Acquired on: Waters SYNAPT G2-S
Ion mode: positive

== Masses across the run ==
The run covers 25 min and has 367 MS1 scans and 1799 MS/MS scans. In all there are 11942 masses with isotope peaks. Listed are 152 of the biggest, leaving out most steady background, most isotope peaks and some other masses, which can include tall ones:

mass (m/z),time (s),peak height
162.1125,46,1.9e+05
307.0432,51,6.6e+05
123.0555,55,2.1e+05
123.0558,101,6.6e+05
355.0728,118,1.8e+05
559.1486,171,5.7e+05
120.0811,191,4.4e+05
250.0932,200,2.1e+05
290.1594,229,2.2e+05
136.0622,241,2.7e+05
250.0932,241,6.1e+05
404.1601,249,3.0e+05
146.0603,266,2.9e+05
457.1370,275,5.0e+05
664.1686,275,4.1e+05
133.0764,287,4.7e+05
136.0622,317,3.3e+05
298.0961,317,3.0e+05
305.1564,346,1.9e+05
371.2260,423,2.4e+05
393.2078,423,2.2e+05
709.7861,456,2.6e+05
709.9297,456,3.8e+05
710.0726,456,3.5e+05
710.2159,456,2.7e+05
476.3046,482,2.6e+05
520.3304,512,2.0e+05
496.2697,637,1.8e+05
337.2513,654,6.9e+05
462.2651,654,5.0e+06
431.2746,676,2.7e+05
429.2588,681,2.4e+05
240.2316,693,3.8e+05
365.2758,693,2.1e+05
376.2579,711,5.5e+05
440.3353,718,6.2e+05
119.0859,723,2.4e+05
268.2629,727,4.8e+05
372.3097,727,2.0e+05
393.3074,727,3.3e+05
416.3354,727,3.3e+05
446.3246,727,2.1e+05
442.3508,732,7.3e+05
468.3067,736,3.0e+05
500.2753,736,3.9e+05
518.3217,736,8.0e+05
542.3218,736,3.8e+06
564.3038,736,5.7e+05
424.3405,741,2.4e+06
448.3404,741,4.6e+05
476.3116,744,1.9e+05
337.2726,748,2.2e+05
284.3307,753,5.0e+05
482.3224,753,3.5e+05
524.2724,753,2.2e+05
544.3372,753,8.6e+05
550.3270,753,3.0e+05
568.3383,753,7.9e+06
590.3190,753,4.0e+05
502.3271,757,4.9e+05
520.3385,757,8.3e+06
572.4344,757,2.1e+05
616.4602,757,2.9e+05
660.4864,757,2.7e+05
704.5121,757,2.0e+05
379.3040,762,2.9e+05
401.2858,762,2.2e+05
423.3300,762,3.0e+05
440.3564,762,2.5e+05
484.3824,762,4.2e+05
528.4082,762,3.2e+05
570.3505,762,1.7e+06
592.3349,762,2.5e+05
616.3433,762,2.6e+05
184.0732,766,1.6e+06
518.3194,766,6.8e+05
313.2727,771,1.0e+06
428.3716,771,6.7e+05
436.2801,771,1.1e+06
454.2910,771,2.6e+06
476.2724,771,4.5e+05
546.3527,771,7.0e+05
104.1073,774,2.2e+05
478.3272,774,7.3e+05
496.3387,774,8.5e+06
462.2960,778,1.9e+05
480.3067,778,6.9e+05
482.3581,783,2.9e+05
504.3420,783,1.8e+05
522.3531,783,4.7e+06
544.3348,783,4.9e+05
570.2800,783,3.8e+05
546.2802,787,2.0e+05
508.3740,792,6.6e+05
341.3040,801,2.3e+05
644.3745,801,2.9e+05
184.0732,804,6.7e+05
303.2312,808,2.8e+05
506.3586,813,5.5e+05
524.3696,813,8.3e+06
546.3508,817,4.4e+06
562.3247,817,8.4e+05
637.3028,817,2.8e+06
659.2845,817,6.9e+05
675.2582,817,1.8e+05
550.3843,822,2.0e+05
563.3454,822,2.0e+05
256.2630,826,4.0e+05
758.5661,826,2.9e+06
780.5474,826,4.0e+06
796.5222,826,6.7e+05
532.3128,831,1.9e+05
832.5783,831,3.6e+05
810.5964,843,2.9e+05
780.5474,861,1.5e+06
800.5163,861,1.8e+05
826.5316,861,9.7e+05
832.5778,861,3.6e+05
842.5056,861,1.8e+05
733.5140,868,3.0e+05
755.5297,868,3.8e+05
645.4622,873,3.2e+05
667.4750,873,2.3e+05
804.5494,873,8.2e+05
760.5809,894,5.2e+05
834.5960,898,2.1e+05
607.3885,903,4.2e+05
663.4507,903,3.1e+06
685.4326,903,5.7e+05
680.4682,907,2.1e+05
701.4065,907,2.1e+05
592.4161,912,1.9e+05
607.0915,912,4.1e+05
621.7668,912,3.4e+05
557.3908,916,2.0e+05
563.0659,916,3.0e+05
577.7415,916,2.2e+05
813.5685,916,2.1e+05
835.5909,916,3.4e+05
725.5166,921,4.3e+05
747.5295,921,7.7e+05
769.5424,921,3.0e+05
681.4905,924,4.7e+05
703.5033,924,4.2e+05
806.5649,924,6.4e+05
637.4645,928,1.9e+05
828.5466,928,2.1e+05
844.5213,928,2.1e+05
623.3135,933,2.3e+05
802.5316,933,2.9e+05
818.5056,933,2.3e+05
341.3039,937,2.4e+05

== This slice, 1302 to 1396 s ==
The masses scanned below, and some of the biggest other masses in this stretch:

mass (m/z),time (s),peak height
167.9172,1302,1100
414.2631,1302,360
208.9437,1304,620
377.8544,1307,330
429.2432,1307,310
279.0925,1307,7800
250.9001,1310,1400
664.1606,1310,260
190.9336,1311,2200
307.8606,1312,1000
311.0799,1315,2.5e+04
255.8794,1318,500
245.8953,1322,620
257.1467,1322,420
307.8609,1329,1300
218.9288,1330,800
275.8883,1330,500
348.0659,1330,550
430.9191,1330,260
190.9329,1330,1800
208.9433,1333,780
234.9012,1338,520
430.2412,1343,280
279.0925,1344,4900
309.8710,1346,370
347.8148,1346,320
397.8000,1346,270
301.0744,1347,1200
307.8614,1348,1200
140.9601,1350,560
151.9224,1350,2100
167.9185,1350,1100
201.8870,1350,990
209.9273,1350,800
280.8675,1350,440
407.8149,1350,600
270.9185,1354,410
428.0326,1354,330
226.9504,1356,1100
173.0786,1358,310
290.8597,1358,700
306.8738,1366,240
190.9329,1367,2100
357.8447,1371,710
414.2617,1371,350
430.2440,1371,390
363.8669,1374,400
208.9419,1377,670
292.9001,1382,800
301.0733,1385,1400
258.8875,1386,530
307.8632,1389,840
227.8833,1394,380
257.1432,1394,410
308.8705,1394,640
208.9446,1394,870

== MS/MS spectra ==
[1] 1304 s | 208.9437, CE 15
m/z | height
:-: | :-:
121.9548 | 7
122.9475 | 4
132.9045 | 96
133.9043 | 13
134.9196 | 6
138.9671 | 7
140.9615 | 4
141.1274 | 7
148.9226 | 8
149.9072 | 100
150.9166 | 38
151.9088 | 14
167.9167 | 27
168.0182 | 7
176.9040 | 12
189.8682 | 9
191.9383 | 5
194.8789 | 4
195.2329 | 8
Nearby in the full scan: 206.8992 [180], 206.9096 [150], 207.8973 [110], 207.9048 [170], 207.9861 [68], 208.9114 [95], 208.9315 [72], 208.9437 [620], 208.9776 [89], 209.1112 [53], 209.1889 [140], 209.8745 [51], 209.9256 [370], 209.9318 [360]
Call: Likely inorganic or metal-containing ion. Confidence 0.80. The spectrum may be mixed.

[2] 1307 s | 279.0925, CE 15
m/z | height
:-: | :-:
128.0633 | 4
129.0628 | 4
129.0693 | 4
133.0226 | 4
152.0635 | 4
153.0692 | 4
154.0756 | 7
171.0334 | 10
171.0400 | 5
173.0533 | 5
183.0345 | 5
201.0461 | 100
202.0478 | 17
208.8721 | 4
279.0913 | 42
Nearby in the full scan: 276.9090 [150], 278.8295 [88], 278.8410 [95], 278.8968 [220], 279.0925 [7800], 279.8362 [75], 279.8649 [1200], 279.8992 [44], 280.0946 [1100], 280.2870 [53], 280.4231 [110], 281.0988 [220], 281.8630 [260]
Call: [M+H]+ of C18H15OP; best candidate, uncertain: Triphenylphosphine oxide, O=P(c1ccccc1)(c1ccccc1)c1ccccc1. Confidence 0.54. Likely class: Benzene and substituted derivatives. This scan alone may not settle the call.
Peak assignments:
279.0913 = C18H16OP+ (precursor)
201.0461 = C12H10OP+ (C6H6 lost)
Possible structures for C18H15OP [M+H]+ (probability):
Triphenylphosphine oxide, O=P(c1ccccc1)(c1ccccc1)c1ccccc1: 54%
other: 46%

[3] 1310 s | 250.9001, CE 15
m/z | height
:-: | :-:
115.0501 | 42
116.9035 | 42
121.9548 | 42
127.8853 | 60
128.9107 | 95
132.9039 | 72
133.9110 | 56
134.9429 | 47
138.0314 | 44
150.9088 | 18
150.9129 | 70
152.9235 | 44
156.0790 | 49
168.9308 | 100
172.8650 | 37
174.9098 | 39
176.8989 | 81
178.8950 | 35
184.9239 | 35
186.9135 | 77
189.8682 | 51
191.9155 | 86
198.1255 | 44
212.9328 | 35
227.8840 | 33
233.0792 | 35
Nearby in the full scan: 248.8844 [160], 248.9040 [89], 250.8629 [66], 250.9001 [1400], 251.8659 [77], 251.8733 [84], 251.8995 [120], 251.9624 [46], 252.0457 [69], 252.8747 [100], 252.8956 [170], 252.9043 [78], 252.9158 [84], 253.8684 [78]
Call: Neutral losses: H3PO4 to 152.9235. No confident formula. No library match.

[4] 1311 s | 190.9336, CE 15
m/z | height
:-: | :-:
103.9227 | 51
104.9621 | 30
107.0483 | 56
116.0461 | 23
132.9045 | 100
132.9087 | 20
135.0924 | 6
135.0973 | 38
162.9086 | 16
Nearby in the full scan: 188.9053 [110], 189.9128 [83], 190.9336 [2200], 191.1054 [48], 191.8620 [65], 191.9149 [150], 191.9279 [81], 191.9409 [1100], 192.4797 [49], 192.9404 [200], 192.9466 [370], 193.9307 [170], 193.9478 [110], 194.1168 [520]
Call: Likely inorganic or metal-containing ion. This scan alone may not settle the call. Confidence 0.78.

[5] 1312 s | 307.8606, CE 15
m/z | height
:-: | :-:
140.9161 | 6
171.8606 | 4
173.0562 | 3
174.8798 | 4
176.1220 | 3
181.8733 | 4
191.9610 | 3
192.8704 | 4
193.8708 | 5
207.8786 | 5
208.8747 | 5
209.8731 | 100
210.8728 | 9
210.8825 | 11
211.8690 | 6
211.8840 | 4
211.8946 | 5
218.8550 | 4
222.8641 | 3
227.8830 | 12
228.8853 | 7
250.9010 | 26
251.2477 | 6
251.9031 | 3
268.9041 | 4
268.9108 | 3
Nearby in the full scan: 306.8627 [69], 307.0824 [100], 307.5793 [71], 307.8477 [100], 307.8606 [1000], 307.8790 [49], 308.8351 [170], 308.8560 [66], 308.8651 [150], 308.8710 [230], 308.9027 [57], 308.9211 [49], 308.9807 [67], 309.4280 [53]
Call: Likely inorganic or metal-containing ion. Confidence 0.80.

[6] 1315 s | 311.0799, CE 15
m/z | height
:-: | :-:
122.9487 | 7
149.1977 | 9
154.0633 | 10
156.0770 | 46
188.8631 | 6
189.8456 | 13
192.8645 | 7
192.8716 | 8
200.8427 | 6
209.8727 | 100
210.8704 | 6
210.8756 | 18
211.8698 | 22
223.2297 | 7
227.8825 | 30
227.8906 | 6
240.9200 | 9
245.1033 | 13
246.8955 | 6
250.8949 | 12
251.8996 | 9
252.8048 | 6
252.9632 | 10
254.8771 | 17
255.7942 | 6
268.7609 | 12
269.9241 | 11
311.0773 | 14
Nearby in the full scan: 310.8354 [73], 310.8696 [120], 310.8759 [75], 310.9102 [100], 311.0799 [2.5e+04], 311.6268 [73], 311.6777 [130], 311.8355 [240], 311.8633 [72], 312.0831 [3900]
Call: Ion formula probably C12H15N4O4S+. Some main peaks are unassigned, so the spectrum may be mixed.

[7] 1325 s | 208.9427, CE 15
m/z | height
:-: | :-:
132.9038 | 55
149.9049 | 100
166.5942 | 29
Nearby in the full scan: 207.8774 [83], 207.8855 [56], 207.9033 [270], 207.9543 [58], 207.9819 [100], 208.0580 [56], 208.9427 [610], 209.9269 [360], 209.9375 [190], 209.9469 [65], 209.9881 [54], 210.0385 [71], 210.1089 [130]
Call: Likely inorganic or metal-containing ion. Confidence 0.80. The spectrum may be mixed.

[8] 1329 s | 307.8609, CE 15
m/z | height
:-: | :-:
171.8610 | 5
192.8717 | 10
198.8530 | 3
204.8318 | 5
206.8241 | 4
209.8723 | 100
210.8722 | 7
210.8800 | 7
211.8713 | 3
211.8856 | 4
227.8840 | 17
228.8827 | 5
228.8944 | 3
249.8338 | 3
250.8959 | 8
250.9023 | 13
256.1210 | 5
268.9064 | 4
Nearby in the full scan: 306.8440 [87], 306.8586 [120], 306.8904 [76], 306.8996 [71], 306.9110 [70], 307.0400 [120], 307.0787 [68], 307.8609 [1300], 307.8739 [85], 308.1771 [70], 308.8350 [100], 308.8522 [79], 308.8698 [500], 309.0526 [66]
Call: Likely inorganic or metal-containing ion. This scan alone may not settle the call. Confidence 0.78.

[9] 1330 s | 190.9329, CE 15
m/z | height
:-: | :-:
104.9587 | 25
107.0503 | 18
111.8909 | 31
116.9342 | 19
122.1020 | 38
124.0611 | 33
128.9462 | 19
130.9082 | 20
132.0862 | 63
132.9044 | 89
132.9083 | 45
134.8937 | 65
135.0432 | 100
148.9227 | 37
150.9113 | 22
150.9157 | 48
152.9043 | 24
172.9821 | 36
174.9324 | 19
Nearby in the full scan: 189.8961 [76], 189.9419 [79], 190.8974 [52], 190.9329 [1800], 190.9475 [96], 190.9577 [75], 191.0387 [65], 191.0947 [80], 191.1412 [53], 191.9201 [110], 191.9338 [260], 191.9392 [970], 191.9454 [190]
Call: Neutral losses: C2H2O to 148.9227, C2H2O3 to 116.9342. No confident formula. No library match.

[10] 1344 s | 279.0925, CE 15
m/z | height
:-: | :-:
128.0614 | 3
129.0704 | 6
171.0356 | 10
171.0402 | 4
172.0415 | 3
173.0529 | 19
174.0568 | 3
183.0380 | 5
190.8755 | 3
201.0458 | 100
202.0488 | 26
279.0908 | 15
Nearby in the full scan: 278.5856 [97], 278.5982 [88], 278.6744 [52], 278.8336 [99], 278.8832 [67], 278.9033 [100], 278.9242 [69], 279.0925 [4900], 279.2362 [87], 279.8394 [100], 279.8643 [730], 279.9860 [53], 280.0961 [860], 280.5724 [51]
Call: [M+H]+ of C18H15OP; best candidate, uncertain: Triphenylphosphine oxide, O=P(c1ccccc1)(c1ccccc1)c1ccccc1. This scan alone may not settle the call. Confidence 0.58.
Peak assignments:
279.0908 = C18H16OP+ (precursor)
201.0458 = C12H10OP+ (C6H6 lost)
Possible structures for C18H15OP [M+H]+ (probability):
Triphenylphosphine oxide, O=P(c1ccccc1)(c1ccccc1)c1ccccc1: 58%
other: 42%

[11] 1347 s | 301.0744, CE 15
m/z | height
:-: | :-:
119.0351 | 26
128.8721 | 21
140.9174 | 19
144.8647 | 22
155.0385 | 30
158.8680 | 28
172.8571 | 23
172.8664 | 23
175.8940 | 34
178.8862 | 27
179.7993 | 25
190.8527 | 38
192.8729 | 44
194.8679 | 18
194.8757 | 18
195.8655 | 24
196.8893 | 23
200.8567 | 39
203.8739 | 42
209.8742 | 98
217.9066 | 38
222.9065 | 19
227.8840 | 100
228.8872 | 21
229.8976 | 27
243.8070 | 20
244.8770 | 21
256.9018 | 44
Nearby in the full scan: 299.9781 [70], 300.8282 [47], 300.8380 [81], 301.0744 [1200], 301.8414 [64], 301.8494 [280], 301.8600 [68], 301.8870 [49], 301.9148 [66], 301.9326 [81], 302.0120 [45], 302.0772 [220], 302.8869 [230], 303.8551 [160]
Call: Composition C18H15NaOP+; not identified further. This ion alone may not settle the call. Some main peaks are unassigned, so the spectrum may be mixed.

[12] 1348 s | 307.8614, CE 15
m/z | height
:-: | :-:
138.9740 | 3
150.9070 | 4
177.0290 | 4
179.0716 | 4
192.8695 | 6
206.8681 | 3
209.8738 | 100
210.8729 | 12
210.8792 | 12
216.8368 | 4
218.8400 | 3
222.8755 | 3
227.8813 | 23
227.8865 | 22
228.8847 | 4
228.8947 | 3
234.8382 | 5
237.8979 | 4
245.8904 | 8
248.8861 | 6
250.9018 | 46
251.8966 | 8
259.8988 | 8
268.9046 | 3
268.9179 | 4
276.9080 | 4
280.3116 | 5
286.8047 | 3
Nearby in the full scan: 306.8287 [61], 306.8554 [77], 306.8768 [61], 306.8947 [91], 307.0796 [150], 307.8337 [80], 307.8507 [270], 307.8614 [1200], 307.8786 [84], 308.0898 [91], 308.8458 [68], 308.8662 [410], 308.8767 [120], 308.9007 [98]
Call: Likely inorganic or metal-containing ion. This scan alone may not settle the call. Confidence 0.78.

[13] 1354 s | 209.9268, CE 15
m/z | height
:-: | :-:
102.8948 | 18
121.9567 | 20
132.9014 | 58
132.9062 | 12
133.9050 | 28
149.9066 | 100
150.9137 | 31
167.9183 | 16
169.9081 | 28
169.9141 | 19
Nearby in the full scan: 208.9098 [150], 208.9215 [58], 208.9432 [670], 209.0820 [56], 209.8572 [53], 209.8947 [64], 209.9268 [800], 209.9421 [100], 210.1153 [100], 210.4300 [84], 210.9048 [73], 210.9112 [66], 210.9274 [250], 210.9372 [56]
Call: Likely inorganic or metal-containing ion. Confidence 0.80. The spectrum may be mixed.

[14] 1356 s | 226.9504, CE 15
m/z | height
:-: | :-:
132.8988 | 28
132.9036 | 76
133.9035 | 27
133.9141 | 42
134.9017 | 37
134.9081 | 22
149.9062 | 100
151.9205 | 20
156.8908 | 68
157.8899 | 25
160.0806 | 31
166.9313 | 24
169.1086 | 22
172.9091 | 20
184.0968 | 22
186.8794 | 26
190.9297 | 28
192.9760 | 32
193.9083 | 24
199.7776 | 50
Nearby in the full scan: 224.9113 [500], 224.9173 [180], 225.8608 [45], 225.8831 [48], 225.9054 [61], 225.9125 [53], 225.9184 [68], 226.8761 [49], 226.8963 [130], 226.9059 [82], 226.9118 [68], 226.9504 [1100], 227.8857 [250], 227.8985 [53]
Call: Neutral losses: 2 H2O to 190.9297, C2H4O2 to 166.9313, C2H5NO2 to 151.9205. No confident formula. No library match.

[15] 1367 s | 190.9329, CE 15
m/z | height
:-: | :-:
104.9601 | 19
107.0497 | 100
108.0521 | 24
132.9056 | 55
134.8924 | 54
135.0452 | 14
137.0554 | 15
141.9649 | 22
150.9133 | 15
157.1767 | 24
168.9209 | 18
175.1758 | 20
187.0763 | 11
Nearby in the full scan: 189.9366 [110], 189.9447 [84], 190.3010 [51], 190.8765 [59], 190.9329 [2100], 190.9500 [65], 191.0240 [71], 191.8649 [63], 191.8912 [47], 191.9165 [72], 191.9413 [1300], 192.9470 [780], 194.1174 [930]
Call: Likely inorganic or metal-containing ion. This scan alone may not settle the call. Confidence 0.76.

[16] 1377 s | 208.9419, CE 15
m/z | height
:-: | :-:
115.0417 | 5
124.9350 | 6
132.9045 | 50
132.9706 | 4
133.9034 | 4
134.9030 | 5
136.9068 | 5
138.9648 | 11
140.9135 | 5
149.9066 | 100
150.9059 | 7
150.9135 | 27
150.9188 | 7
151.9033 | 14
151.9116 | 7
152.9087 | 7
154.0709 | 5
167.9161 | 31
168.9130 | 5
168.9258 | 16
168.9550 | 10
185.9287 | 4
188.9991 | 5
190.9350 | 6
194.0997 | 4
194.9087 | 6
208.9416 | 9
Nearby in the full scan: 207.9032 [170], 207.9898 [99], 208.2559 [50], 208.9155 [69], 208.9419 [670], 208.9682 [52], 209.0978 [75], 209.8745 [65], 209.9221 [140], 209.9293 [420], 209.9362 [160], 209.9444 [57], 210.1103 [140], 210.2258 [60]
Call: Likely inorganic or metal-containing ion. Confidence 0.80. The spectrum may be mixed.

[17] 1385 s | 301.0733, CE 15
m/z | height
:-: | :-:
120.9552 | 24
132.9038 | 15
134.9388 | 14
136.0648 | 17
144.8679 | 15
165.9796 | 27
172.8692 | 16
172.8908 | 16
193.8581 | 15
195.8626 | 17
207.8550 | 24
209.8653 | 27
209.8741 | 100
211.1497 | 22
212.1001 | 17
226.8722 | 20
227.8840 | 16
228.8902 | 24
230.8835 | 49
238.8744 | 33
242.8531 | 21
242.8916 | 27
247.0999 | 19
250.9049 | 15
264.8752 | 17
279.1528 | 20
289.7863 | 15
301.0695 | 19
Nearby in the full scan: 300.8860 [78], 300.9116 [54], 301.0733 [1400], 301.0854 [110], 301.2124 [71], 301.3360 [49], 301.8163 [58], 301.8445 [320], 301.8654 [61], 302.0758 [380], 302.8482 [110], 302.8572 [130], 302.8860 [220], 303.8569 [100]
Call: Ion formula probably C18H15NaOP+. This ion alone may not settle the call. Some main peaks are unassigned, so the spectrum may be mixed.

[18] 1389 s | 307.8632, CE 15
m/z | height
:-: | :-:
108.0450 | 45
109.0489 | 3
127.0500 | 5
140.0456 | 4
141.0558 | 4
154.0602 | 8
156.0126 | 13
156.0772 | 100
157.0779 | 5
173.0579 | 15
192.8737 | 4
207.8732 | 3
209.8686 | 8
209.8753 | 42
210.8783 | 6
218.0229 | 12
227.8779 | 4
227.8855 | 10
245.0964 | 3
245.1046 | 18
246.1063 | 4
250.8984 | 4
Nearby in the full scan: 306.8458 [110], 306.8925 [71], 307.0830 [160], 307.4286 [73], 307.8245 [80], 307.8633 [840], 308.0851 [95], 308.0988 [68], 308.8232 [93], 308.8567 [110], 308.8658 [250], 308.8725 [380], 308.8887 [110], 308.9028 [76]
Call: Likely inorganic or metal-containing ion. This scan alone may not settle the call. Confidence 0.74. The spectrum may be mixed.

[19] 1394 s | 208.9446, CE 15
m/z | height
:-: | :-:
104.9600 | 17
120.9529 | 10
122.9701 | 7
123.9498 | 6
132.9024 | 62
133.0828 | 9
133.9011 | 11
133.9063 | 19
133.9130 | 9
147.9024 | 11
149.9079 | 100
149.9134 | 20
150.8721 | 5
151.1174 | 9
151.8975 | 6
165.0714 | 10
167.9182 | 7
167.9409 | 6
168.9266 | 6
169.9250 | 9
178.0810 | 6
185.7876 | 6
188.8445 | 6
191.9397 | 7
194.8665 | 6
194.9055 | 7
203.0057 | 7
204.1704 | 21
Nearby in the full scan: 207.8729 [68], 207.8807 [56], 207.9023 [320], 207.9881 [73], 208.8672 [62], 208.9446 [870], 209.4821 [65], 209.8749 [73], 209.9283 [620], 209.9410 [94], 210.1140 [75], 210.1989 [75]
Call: Likely inorganic or metal-containing ion. This scan alone may not settle the call. Confidence 0.77.

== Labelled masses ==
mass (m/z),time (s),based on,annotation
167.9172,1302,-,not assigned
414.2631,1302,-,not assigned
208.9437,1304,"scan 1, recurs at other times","probably an inorganic or metal-containing ion (perhaps background, or a peak's tail)"
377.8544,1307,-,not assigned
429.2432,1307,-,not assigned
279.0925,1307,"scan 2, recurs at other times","tentatively Triphenylphosphine oxide, C18H15OP [M+H]+, usually a lab contaminant (perhaps background, or a peak's tail)"
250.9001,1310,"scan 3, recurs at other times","not assigned (perhaps background, or a peak's tail)"
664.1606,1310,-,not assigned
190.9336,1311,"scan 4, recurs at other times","probably an inorganic or metal-containing ion (perhaps background, or a peak's tail)"
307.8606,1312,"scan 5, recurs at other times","probably an inorganic or metal-containing ion (perhaps background, or a peak's tail)"
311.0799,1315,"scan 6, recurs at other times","tentatively C12H15N4O4S+ (the spectrum may be mixed) (perhaps background, or a peak's tail)"
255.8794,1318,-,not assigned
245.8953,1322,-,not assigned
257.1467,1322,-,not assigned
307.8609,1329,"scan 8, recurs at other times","probably an inorganic or metal-containing ion (perhaps background, or a peak's tail)"
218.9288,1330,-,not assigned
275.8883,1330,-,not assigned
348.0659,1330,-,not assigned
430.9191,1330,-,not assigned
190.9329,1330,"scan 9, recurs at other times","not assigned (perhaps background, or a peak's tail)"
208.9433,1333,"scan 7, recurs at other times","probably an inorganic or metal-containing ion (perhaps background, or a peak's tail)"
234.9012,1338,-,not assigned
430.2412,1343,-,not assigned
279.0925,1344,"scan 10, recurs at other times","tentatively Triphenylphosphine oxide, C18H15OP [M+H]+, usually a lab contaminant (perhaps background, or a peak's tail)"
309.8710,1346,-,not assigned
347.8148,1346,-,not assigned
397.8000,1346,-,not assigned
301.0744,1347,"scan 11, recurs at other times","probably C18H15NaOP+ (the spectrum may be mixed) (perhaps background, or a peak's tail)"
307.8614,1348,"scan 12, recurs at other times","probably an inorganic or metal-containing ion (perhaps background, or a peak's tail)"
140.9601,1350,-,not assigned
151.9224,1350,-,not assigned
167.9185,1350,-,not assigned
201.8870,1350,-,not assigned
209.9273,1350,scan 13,probably an inorganic or metal-containing ion
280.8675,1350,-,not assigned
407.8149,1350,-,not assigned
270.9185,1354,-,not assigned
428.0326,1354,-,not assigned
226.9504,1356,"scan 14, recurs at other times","not assigned (perhaps background, or a peak's tail)"
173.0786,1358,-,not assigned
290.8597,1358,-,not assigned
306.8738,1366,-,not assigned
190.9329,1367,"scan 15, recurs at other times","probably an inorganic or metal-containing ion (perhaps background, or a peak's tail)"
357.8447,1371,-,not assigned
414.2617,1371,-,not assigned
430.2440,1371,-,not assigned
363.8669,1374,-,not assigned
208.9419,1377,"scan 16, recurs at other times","probably an inorganic or metal-containing ion (perhaps background, or a peak's tail)"
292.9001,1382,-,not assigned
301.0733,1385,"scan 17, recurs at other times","tentatively C18H15NaOP+ (the spectrum may be mixed) (perhaps background, or a peak's tail)"
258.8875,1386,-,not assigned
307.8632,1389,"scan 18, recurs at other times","probably an inorganic or metal-containing ion (perhaps background, or a peak's tail)"
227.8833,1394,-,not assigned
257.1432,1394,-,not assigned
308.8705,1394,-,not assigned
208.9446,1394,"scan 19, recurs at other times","probably an inorganic or metal-containing ion (perhaps background, or a peak's tail)"